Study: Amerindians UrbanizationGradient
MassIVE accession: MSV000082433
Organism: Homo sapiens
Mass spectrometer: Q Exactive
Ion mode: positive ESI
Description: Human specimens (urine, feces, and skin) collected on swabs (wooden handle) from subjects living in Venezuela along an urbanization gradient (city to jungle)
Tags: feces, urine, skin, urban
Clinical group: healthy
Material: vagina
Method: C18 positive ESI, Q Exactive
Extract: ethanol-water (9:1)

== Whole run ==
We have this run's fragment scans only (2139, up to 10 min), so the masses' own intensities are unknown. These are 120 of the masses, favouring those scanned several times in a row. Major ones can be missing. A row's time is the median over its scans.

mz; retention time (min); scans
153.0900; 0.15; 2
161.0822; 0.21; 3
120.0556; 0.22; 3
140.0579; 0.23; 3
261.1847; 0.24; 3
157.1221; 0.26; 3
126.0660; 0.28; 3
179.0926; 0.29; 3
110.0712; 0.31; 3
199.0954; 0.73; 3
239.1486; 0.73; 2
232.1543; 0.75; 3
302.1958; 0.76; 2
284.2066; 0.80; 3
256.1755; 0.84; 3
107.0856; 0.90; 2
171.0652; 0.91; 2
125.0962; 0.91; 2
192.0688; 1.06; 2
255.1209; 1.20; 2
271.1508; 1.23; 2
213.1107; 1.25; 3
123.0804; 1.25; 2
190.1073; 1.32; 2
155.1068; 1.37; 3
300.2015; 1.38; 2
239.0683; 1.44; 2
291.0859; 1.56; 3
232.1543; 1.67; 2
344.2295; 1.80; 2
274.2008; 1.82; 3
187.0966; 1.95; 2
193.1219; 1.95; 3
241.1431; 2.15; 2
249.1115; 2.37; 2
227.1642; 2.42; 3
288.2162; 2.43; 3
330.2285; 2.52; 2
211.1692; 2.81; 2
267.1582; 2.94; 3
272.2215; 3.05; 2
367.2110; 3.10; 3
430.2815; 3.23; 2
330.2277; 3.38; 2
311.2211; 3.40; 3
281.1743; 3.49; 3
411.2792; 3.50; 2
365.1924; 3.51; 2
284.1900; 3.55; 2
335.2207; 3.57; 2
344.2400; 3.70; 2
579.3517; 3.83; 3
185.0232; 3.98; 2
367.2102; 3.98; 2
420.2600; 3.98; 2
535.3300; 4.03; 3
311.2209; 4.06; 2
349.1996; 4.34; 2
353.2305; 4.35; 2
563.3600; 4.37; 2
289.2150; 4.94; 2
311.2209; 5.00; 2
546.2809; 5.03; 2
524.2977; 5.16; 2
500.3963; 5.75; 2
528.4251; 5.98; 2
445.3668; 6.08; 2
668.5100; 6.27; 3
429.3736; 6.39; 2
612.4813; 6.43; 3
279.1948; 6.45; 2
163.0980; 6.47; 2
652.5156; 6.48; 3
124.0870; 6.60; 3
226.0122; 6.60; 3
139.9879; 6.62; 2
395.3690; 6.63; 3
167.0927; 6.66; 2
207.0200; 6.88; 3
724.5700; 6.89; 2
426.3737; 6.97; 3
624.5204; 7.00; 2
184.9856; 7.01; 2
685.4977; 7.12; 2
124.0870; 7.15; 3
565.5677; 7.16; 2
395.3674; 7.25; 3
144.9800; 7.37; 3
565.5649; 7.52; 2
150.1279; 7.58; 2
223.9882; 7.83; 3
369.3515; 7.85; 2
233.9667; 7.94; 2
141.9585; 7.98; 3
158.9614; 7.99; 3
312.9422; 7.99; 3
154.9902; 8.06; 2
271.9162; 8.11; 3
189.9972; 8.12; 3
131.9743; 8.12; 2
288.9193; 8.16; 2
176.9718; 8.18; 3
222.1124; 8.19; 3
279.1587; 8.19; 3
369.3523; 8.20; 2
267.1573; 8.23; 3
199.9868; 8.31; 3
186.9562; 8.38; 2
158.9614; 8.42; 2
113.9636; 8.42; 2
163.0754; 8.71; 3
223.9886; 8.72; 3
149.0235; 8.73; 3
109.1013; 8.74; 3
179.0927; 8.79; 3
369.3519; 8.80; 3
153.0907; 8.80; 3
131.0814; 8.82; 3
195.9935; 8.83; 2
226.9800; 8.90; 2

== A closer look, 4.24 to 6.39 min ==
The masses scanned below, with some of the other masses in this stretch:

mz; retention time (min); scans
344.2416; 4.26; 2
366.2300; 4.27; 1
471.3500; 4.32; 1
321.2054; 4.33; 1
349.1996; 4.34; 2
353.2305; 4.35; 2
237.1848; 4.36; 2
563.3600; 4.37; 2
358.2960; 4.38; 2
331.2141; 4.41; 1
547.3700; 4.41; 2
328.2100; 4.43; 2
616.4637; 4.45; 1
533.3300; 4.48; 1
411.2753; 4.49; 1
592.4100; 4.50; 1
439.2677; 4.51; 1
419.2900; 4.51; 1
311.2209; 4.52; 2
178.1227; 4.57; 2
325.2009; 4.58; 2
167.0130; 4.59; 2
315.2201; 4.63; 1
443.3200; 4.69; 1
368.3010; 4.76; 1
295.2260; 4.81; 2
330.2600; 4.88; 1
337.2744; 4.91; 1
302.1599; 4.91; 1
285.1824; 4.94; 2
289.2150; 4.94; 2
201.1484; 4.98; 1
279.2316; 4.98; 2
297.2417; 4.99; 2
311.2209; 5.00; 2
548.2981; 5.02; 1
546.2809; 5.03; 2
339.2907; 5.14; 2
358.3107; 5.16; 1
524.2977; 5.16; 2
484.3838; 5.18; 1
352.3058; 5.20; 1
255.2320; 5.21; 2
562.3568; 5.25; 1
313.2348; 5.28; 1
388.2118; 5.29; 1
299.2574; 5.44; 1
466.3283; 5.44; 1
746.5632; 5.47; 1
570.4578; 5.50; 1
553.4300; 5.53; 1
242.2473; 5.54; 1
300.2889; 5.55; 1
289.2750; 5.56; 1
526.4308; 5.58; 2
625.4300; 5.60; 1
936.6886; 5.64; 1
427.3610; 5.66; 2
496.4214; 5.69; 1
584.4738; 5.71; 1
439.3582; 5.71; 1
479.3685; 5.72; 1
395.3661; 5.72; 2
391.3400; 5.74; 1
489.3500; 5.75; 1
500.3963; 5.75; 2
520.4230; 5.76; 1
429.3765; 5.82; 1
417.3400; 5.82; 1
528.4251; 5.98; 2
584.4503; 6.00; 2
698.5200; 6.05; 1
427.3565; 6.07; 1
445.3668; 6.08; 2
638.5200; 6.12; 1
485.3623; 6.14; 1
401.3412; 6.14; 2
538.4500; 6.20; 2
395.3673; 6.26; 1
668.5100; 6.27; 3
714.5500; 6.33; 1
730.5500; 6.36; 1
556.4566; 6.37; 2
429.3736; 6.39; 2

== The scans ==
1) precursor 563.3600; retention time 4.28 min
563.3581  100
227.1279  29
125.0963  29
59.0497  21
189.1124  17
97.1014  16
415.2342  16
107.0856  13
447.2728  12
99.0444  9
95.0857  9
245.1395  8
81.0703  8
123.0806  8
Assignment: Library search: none. Formula candidates: C32H51O8+, score 0.28. Small ions: 107.0856 C8H11+, 99.0444 C5H7O2+, 97.1014 C7H13+, 95.0857 C7H11+, 81.0703 C6H9+, 59.0497 C3H7O+.

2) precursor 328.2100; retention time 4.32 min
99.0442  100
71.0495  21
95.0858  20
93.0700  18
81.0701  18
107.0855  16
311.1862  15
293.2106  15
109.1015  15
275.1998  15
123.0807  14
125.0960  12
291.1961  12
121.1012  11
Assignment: Tentative composition C17H30NO5+. This ion alone may not settle the call.
Peak formulas, by exact mass: 71.0495: C4H7O+; 81.0701: C6H9+; 93.0700: C7H9+; 95.0858: C7H11+; 99.0442: C5H7O2+; 107.0855: C8H11+; 109.1015: C8H13+; 311.1862: C17H27O5+ (loss of NH3)

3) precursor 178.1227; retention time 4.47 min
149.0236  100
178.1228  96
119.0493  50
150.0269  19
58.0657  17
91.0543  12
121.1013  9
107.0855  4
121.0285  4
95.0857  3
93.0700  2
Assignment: Likely formula C11H16NO ([M]+, ion C11H16NO+).

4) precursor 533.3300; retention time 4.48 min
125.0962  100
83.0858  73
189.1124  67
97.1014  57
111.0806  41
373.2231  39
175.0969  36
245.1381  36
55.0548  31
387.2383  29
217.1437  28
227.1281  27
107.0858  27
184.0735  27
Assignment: Tentative composition C27H49O10+.
Peak formulas, by exact mass: 55.0548: C4H7+; 83.0858: C6H11+; 97.1014: C7H13+; 107.0858: C8H11+; 111.0806: C7H11O+; 175.0969: C8H15O4+; 189.1124: C9H17O4+; 217.1437: C11H21O4+; 227.1281: C12H19O4+; 245.1381: C12H21O5+; 373.2231: C19H33O7+ (loss of C8H16O3); 387.2383: C20H35O7+ (loss of C7H14O3)

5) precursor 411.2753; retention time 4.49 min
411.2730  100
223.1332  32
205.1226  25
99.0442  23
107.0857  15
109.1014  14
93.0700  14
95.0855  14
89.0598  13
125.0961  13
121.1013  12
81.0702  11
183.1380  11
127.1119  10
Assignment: Likely formula C23H38O6 ([M+H]+, ion C23H39O6+).
Peak formulas, by exact mass: 81.0702: C6H9+; 93.0700: C7H9+; 95.0855: C7H11+; 99.0442: C5H7O2+; 107.0857: C8H11+; 109.1014: C8H13+; 127.1119: C8H15O+; 183.1380: C11H19O2+; 205.1226: C13H17O2+; 223.1332: C13H19O3+ (loss of C10H20O3); 411.2730: C23H39O6+ precursor

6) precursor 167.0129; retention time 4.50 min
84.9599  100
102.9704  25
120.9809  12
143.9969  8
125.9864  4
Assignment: Likely inorganic or metal-containing ion.

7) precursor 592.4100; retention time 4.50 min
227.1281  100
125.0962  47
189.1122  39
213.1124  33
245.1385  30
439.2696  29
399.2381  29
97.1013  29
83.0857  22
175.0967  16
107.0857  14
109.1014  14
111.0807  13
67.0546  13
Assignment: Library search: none. No formula scored well. Small ions: 111.0807 C7H11O+, 109.1014 C8H13+, 107.0857 C8H11+, 97.1013 C7H13+, 83.0857 C6H11+, 67.0546 C5H7+.

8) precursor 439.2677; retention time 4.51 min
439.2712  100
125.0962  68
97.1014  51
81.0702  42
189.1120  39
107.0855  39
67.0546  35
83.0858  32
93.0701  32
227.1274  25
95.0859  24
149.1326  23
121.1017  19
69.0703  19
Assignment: Tentative composition C24H39O7+.
Peak formulas, by exact mass: 67.0546: C5H7+; 69.0703: C5H9+; 81.0702: C6H9+; 83.0858: C6H11+; 93.0701: C7H9+; 95.0859: C7H11+; 97.1014: C7H13+; 107.0855: C8H11+; 149.1326: C11H17+; 189.1120: C9H17O4+; 227.1274: C12H19O4+; 439.2712: C24H39O7+ precursor

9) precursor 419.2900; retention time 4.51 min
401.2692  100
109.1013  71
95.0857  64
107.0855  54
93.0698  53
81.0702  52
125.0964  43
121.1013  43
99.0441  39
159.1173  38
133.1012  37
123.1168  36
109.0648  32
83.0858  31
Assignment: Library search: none. No formula scored well. Small ions: 159.1173 C12H15+, 123.1168 C9H15+, 109.1013 C8H13+, 107.0855 C8H11+, 95.0857 C7H11+, 93.0698 C7H9+, 83.0858 C6H11+, 81.0702 C6H9+.

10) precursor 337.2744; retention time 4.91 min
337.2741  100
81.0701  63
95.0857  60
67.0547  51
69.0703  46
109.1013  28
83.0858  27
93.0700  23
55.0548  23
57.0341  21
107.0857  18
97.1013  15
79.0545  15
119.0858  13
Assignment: The ion is C21H37O3+.
Peak formulas, by exact mass: 55.0548: C4H7+; 57.0341: C3H5O+; 67.0547: C5H7+; 69.0703: C5H9+; 79.0545: C6H7+; 81.0701: C6H9+; 83.0858: C6H11+; 93.0700: C7H9+; 95.0857: C7H11+; 97.1013: C7H13+; 107.0857: C8H11+; 109.1013: C8H13+; 119.0858: C9H11+; 337.2741: C21H37O3+ precursor

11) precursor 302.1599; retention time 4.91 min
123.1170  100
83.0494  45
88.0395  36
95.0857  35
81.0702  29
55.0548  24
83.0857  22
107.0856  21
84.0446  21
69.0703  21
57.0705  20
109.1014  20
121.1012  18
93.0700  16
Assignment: Tentative composition C14H24NO6+.
Peak formulas, by exact mass: 55.0548: C4H7+; 57.0705: C4H9+; 69.0703: C5H9+; 81.0702: C6H9+; 83.0494: C5H7O+; 83.0857: C6H11+; 93.0700: C7H9+; 95.0857: C7H11+; 107.0856: C8H11+ (loss of C6H13NO6); 109.1014: C8H13+ (loss of C6H11NO6); 123.1170: C9H15+ (loss of C5H9NO6)

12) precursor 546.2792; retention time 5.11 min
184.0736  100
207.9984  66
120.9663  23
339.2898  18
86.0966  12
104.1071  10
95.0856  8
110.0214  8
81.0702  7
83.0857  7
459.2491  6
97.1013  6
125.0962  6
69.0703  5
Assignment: The ion is C24H46NNaO9P+. Class: Glycerophospholipids. This ion alone may not settle the call.
Peak formulas, by exact mass: 69.0703: C5H9+; 81.0702: C6H9+; 83.0857: C6H11+; 86.0966: C5H12N+; 95.0856: C7H11+; 97.1013: C7H13+; 104.1071: C5H14NO+; 110.0214: C3H5NNaO2+; 207.9984: C3H8NNaO6P+; 339.2898: C21H39O3+

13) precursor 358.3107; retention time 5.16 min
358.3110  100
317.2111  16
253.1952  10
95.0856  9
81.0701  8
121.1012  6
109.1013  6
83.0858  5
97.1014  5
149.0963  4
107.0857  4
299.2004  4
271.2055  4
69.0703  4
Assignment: Tentative composition C24H40NO+. This ion alone may not settle the call.
Peak formulas, by exact mass: 69.0703: C5H9+; 81.0701: C6H9+; 83.0858: C6H11+; 95.0856: C7H11+; 97.1014: C7H13+; 107.0857: C8H11+; 109.1013: C8H13+; 149.0963: C10H13O+; 271.2055: C19H27O+ (loss of C5H13N); 358.3110: C24H40NO+ precursor

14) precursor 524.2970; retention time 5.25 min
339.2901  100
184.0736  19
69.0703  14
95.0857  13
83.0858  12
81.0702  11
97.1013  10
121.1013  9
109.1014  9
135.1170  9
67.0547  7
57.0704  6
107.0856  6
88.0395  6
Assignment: Likely formula C24H46NO9P ([M+H]+, ion C24H47NO9P+). Class: Glycerophospholipids.
Peak formulas, by exact mass: 57.0704: C4H9+; 67.0547: C5H7+; 69.0703: C5H9+; 81.0702: C6H9+; 83.0858: C6H11+; 88.0395: C3H6NO2+; 95.0857: C7H11+; 97.1013: C7H13+; 107.0856: C8H11+; 109.1014: C8H13+; 135.1170: C10H15+; 184.0736: C5H15NO4P+; 339.2901: C21H39O3+ (loss of C3H8NO6P)

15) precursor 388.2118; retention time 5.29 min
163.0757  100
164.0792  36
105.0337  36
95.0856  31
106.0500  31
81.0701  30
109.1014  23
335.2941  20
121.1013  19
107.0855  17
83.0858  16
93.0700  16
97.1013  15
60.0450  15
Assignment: The ion is C22H30NO5+.
Peak formulas, by exact mass: 81.0701: C6H9+; 83.0858: C6H11+; 93.0700: C7H9+; 95.0856: C7H11+; 97.1013: C7H13+; 105.0337: C7H5O+; 107.0855: C8H11+; 109.1014: C8H13+; 163.0757: C10H11O2+

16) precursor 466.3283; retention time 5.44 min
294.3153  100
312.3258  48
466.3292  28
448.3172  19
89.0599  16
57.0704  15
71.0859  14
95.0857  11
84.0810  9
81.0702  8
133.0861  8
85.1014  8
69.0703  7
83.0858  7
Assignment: [M+H]+ of C23H48NO6P. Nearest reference: LPE O-18:1; the fit is partial. Class: ether lysophosphatidylethanolamine.
Peak formulas, by exact mass: 84.0810: C5H10N+; 95.0857: C7H11+; 294.3153: C20H40N+ (loss of C3H9O6P); 312.3258: C20H42NO+ (loss of C3H7O5P); 466.3292: C23H49NO6P+ precursor

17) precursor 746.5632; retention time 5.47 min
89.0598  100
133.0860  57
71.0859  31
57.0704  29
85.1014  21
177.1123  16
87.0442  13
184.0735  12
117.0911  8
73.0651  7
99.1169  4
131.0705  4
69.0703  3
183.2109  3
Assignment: Likely formula C37H76O13 ([M+NH4]+, ion C37H80NO13+). Class: Organooxygen compounds.
Peak formulas, by exact mass: 57.0704: C4H9+; 71.0859: C5H11+; 73.0651: C4H9O+; 85.1014: C6H13+; 87.0442: C4H7O2+; 89.0598: C4H9O2+; 117.0911: C6H13O2+; 177.1123: C8H17O4+

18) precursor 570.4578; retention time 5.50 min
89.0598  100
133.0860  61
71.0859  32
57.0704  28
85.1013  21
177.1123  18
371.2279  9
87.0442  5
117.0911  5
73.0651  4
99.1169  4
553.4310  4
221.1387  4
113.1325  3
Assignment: Tentatively CCCCCCCCCCCCCOCCOCCOCCOCCOCCOCCOCCOCCO or a related isomer (C29H60O9, [M+NH4]+). Class: Organooxygen compounds.
Chance of each structure for C29H60O9 [M+NH4]+: CCCCCCCCCCCCCOCCOCCOCCOCCOCCOCCOCCOCCO, p=0.41; CC(C)CCCCCCCCCCOCCOCCOCCOCCOCCOCCOCCOCCO, p=0.10; something else, p=0.49
Peak formulas, by exact mass: 57.0704: C4H9+; 71.0859: C5H11+; 73.0651: C4H9O+; 85.1013: C6H13+; 87.0442: C4H7O2+; 89.0598: C4H9O2+; 99.1169: C7H15+; 117.0911: C6H13O2+; 177.1123: C8H17O4+; 371.2279: C16H35O9+ (loss of C13H29N)

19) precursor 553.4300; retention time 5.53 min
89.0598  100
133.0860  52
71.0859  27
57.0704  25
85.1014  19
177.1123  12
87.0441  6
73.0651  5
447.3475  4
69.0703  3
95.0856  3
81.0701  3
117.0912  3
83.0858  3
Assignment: Comes out with scan 18, and the two masses fit one molecule, C29H60O9, as [M+NH4]+ there and [M+H]+ here. That would make the ion C29H61O9+.
Chance of each structure for C29H60O9 [M+H]+: CCCCCCCCCCCCCOCCOCCOCCOCCOCCOCCOCCOCCO, p=0.27; CCCCCCC(C)CCCCCOCCOCCOCCOCCOCCOCCOCCOCCO (in silico), p=0.03; something else, p=0.70
Peak formulas, by exact mass: 57.0704: C4H9+; 71.0859: C5H11+; 73.0651: C4H9O+; 85.1014: C6H13+; 87.0441: C4H7O2+; 89.0598: C4H9O2+; 177.1123: C8H17O4+

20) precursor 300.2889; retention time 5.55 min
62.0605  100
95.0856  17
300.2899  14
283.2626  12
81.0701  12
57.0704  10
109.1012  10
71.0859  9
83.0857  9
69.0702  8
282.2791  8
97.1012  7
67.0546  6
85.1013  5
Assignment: [M+H]+ of Palmitoylethanolamide (C18H37NO2); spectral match. CCCCCCCCCCCCCCCC(=O)NCCO The spectrum does not place double bonds or branches. (Carboximidic acids and derivatives).
Peak formulas, by exact mass: 57.0704: C4H9+; 62.0605: C2H8NO+; 67.0546: C5H7+; 69.0702: C5H9+; 71.0859: C5H11+; 81.0701: C6H9+; 83.0857: C6H11+; 85.1013: C6H13+; 95.0856: C7H11+; 97.1012: C7H13+; 109.1012: C8H13+; 282.2791: C18H36NO+ (loss of H2O); 283.2626: C18H35O2+ (loss of NH3); 300.2899: C18H38NO2+ precursor

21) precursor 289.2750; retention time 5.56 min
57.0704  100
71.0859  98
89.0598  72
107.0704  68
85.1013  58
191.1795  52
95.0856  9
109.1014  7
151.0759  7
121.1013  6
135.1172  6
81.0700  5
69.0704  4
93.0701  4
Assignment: Likely formula C17H36O3 ([M+H]+, ion C17H37O3+). Class: Organooxygen compounds.
Chance of each structure for C17H36O3 [M+H]+: 2-(2-tridecoxyethoxy)ethanol, CCCCCCCCCCCCCOCCOCCO, p=0.27; something else, p=0.73
Peak formulas, by exact mass: 57.0704: C4H9+; 69.0704: C5H9+; 71.0859: C5H11+; 81.0700: C6H9+; 85.1013: C6H13+; 93.0701: C7H9+; 95.0856: C7H11+; 107.0704: C4H11O3+ (loss of C13H26); 109.1014: C8H13+; 135.1172: C10H15+; 191.1795: C14H23+

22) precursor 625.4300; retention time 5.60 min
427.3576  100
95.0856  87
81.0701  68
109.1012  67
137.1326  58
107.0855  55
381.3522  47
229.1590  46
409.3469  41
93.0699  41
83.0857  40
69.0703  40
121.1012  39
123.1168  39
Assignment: Likely formula C35H60O9 ([M+H]+, ion C35H61O9+).
Peak formulas, by exact mass: 69.0703: C5H9+; 81.0701: C6H9+; 83.0857: C6H11+; 93.0699: C7H9+; 95.0856: C7H11+; 107.0855: C8H11+; 109.1012: C8H13+; 123.1168: C9H15+; 137.1326: C10H17+; 229.1590: C16H21O+; 381.3522: C28H45+; 427.3576: C29H47O2+ (loss of C6H14O7)

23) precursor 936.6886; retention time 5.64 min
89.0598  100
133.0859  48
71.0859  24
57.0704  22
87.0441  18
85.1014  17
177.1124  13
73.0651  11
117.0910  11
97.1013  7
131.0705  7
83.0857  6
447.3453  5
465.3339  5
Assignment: Tentatively CCCCCCCCCCCCCCOCCOCCOCCOCCOCCOCCOCCOCCOCCOCCOCCOCCOCCOCCOCCOCCO or a related isomer (C46H94O17, [M+NH4]+). Class: Organooxygen compounds.
Chance of each structure for C46H94O17 [M+NH4]+: CCCCCCCCCCCCCCOCCOCCOCCOCCOCCOCCOCCOCCOCCOCCOCCOCCOCCOCCOCCOCCO, p=0.41; something else, p=0.59
Peak formulas, by exact mass: 57.0704: C4H9+; 71.0859: C5H11+; 73.0651: C4H9O+; 83.0857: C6H11+; 85.1014: C6H13+; 87.0441: C4H7O2+; 89.0598: C4H9O2+; 97.1013: C7H13+; 117.0910: C6H13O2+; 131.0705: C6H11O3+; 177.1124: C8H17O4+; 447.3453: C28H47O4+

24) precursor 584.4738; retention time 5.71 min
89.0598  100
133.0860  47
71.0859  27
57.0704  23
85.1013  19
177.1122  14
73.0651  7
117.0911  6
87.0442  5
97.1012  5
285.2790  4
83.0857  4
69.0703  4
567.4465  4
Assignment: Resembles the [M+NH4]+ spectrum of Polidocanol (CCCCCCCCCCCCOCCOCCOCCOCCOCCOCCOCCOCCOCCO, m/z 600.4681); the precursor differs by -O. Ion C30H66NO9+, neutral C30H62O9. Suggests one oxygen fewer (a deoxy form). The formula is firmer than the structure.
Peak formulas, by exact mass: 57.0704: C4H9+; 69.0703: C5H9+; 71.0859: C5H11+; 73.0651: C4H9O+; 83.0857: C6H11+; 85.1013: C6H13+; 87.0442: C4H7O2+; 89.0598: C4H9O2+; 97.1012: C7H13+; 117.0911: C6H13O2+; 177.1122: C8H17O4+; 285.2790: C18H37O2+; 567.4465: C30H63O9+ (loss of NH3)

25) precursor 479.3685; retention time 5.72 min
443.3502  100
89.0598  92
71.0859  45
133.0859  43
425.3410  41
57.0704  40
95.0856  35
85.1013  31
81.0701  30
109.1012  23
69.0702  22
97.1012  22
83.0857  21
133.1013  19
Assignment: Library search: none. Formula candidates: C24H51N2O7+, score 0.36. Small ions: 109.1012 C8H13+, 97.1012 C7H13+, 95.0856 C7H11+, 89.0598 C4H9O2+, 85.1013 C6H13+, 83.0857 C6H11+, 81.0701 C6H9+, 71.0859 C5H11+, 69.0702 C5H9+, 57.0704 C4H9+.

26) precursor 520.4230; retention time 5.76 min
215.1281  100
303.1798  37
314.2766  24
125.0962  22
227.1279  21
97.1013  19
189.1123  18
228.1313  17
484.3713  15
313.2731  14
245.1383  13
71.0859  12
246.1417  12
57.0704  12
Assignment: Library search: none. No formula scored well. Small ions: 97.1013 C7H13+, 71.0859 C5H11+, 57.0704 C4H9+.

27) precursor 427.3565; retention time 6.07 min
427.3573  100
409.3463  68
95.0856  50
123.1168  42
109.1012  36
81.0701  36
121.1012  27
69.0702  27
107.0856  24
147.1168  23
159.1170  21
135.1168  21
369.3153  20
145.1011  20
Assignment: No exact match. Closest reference: 22R-hydroxycholesterol (LMST01010086), CC(C)CCC(O)C(C)C1CCC2C3CC=C4CC(O)CCC4(C)C3CCC12C ([M+H-H2O]+ 385.3465), shifted by +42.0106 (+C2H2O). That gives C29H47O2+. The scaffold is a hypothesis.
Peak formulas, by exact mass: 69.0702: C5H9+; 81.0701: C6H9+; 95.0856: C7H11+; 107.0856: C8H11+; 109.1012: C8H13+; 123.1168: C9H15+; 135.1168: C10H15+; 145.1011: C11H13+; 147.1168: C11H15+; 159.1170: C12H15+; 409.3463: C29H45O+ (loss of H2O); 427.3573: C29H47O2+ precursor

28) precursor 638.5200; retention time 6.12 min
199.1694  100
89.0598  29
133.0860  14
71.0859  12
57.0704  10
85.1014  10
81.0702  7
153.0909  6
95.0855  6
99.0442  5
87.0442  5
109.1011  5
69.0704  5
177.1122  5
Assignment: Likely formula C34H68O9 ([M+NH4]+, ion C34H72NO9+). Class: Fatty Acyls.
Chance of each structure for C34H68O9 [M+NH4]+: CCCCCCCCCCOCCOCCOCCOCCOCCOCCOCCOC(=O)CCCCCCCCC, p=0.49; something else, p=0.51
Peak formulas, by exact mass: 57.0704: C4H9+; 69.0704: C5H9+; 71.0859: C5H11+; 81.0702: C6H9+; 85.1014: C6H13+; 87.0442: C4H7O2+; 95.0855: C7H11+; 99.0442: C5H7O2+; 109.1011: C8H13+; 153.0909: C9H13O2+; 199.1694: C12H23O2+

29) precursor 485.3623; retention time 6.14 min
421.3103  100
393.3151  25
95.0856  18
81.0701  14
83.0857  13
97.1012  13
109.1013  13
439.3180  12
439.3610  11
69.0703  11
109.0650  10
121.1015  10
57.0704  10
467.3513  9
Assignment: Formula only (level 4): ion C31H49O4+; adduct uncertain.
Peak formulas, by exact mass: 57.0704: C4H9+; 69.0703: C5H9+; 81.0701: C6H9+; 83.0857: C6H11+; 95.0856: C7H11+; 97.1012: C7H13+; 109.0650: C7H9O+; 109.1013: C8H13+; 393.3151: C28H41O+ (loss of C3H8O3); 421.3103: C29H41O2+; 467.3513: C31H47O3+ (loss of H2O)

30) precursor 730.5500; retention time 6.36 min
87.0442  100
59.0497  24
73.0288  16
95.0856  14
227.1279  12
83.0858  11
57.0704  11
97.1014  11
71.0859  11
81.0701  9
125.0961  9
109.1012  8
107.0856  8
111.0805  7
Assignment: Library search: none. Formula candidates: C40H76NO10+, score 0.11. Small ions: 109.1012 C8H13+, 107.0856 C8H11+, 97.1014 C7H13+, 95.0856 C7H11+, 87.0442 C4H7O2+, 83.0858 C6H11+, 81.0701 C6H9+, 73.0288 C3H5O2+, 71.0859 C5H11+, 59.0497 C3H7O+, 57.0704 C4H9+.

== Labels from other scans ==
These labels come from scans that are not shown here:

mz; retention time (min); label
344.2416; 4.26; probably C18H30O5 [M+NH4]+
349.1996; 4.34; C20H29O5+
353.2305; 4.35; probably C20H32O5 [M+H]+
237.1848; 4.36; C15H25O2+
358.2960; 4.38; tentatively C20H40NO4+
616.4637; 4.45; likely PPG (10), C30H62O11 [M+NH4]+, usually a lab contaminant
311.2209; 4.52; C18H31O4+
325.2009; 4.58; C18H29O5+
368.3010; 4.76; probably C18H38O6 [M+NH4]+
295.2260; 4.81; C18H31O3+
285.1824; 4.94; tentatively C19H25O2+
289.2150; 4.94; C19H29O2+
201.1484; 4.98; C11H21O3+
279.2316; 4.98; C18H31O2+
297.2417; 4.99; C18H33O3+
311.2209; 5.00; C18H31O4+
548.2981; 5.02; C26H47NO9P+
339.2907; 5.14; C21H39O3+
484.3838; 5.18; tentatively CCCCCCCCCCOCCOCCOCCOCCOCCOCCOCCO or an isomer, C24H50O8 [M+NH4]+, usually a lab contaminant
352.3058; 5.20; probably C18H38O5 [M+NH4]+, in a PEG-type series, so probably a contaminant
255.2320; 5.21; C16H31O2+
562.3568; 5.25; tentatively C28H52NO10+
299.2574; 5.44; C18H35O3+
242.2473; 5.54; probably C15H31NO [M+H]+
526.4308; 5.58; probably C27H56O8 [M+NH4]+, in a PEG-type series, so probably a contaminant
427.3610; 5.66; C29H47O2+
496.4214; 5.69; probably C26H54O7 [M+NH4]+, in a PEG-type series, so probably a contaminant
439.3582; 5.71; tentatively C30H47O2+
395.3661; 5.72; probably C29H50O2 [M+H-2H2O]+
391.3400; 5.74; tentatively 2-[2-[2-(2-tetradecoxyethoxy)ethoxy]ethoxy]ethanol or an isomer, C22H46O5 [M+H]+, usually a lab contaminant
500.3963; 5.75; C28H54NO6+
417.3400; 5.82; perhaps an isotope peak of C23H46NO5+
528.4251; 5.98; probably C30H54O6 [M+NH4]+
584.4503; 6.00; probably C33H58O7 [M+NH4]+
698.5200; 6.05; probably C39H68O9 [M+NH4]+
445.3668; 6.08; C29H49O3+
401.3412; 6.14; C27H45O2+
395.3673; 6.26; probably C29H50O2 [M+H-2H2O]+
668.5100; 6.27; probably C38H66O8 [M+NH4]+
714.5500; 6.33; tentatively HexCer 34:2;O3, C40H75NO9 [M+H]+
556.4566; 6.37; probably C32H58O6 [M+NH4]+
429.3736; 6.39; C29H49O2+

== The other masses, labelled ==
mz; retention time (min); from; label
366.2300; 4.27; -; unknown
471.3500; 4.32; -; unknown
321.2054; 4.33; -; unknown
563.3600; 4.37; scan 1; unknown
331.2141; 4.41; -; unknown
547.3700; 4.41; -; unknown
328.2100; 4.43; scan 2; tentatively C17H30NO5+
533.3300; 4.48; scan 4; tentatively C27H49O10+
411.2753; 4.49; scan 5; probably C23H38O6 [M+H]+
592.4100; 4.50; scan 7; unknown
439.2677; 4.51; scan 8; tentatively C24H39O7+
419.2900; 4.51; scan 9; unknown
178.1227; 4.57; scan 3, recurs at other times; probably C11H16NO [M]+ (perhaps background, or a peak's tail)
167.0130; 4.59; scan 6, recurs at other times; probably an inorganic or metal-containing ion (perhaps background, or a peak's tail)
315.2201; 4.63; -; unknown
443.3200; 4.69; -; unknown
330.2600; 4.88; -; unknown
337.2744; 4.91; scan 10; C21H37O3+
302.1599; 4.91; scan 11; tentatively C14H24NO6+
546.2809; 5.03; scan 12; probably C24H46NNaO9P+
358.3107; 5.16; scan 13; tentatively C24H40NO+
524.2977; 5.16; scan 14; probably C24H46NO9P [M+H]+
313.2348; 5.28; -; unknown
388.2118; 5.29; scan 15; C22H30NO5+
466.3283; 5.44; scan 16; tentatively LPE O-18:1 or an isomer, C23H48NO6P [M+H]+
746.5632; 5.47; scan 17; probably C37H76O13 [M+NH4]+
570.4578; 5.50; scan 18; tentatively CCCCCCCCCCCCCOCCOCCOCCOCCOCCOCCOCCOCCO or an isomer, C29H60O9 [M+NH4]+, usually a lab contaminant
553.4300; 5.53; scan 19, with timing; probably [M+H]+ of the molecule that gives 570.4578 (tentatively CCCCCCCCCCCCCOCCOCCOCCOCCOCCOCCOCCOCCO or an isomer), usually a lab contaminant
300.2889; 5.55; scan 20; putatively Palmitoylethanolamide or an isomer, C18H37NO2 [M+H]+
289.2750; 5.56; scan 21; probably C17H36O3 [M+H]+
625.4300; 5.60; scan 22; probably C35H60O9 [M+H]+
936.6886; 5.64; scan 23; tentatively CCCCCCCCCCCCCCOCCOCCOCCOCCOCCOCCOCCOCCOCCOCCOCCOCCOCCOCCOCCOCCO or an isomer, C46H94O17 [M+NH4]+, usually a lab contaminant
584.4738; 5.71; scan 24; probably C30H62O9 [M+NH4]+, in a PEG-type series, so probably a contaminant
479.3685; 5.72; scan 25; unknown
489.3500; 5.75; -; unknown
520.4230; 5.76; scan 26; unknown
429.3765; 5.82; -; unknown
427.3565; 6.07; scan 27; C29H47O2+
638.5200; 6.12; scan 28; probably C34H68O9 [M+NH4]+
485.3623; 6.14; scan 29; C31H49O4+
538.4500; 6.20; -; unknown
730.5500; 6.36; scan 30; unknown

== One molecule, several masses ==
- At 5.50 min, 2 masses probably come from one molecule, tentatively CCCCCCCCCCCCCOCCOCCOCCOCCOCCOCCOCCOCCO or an isomer (C29H60O9), usually a lab contaminant: 570.4578 [M+NH4]+ and 553.4300 [M+H]+.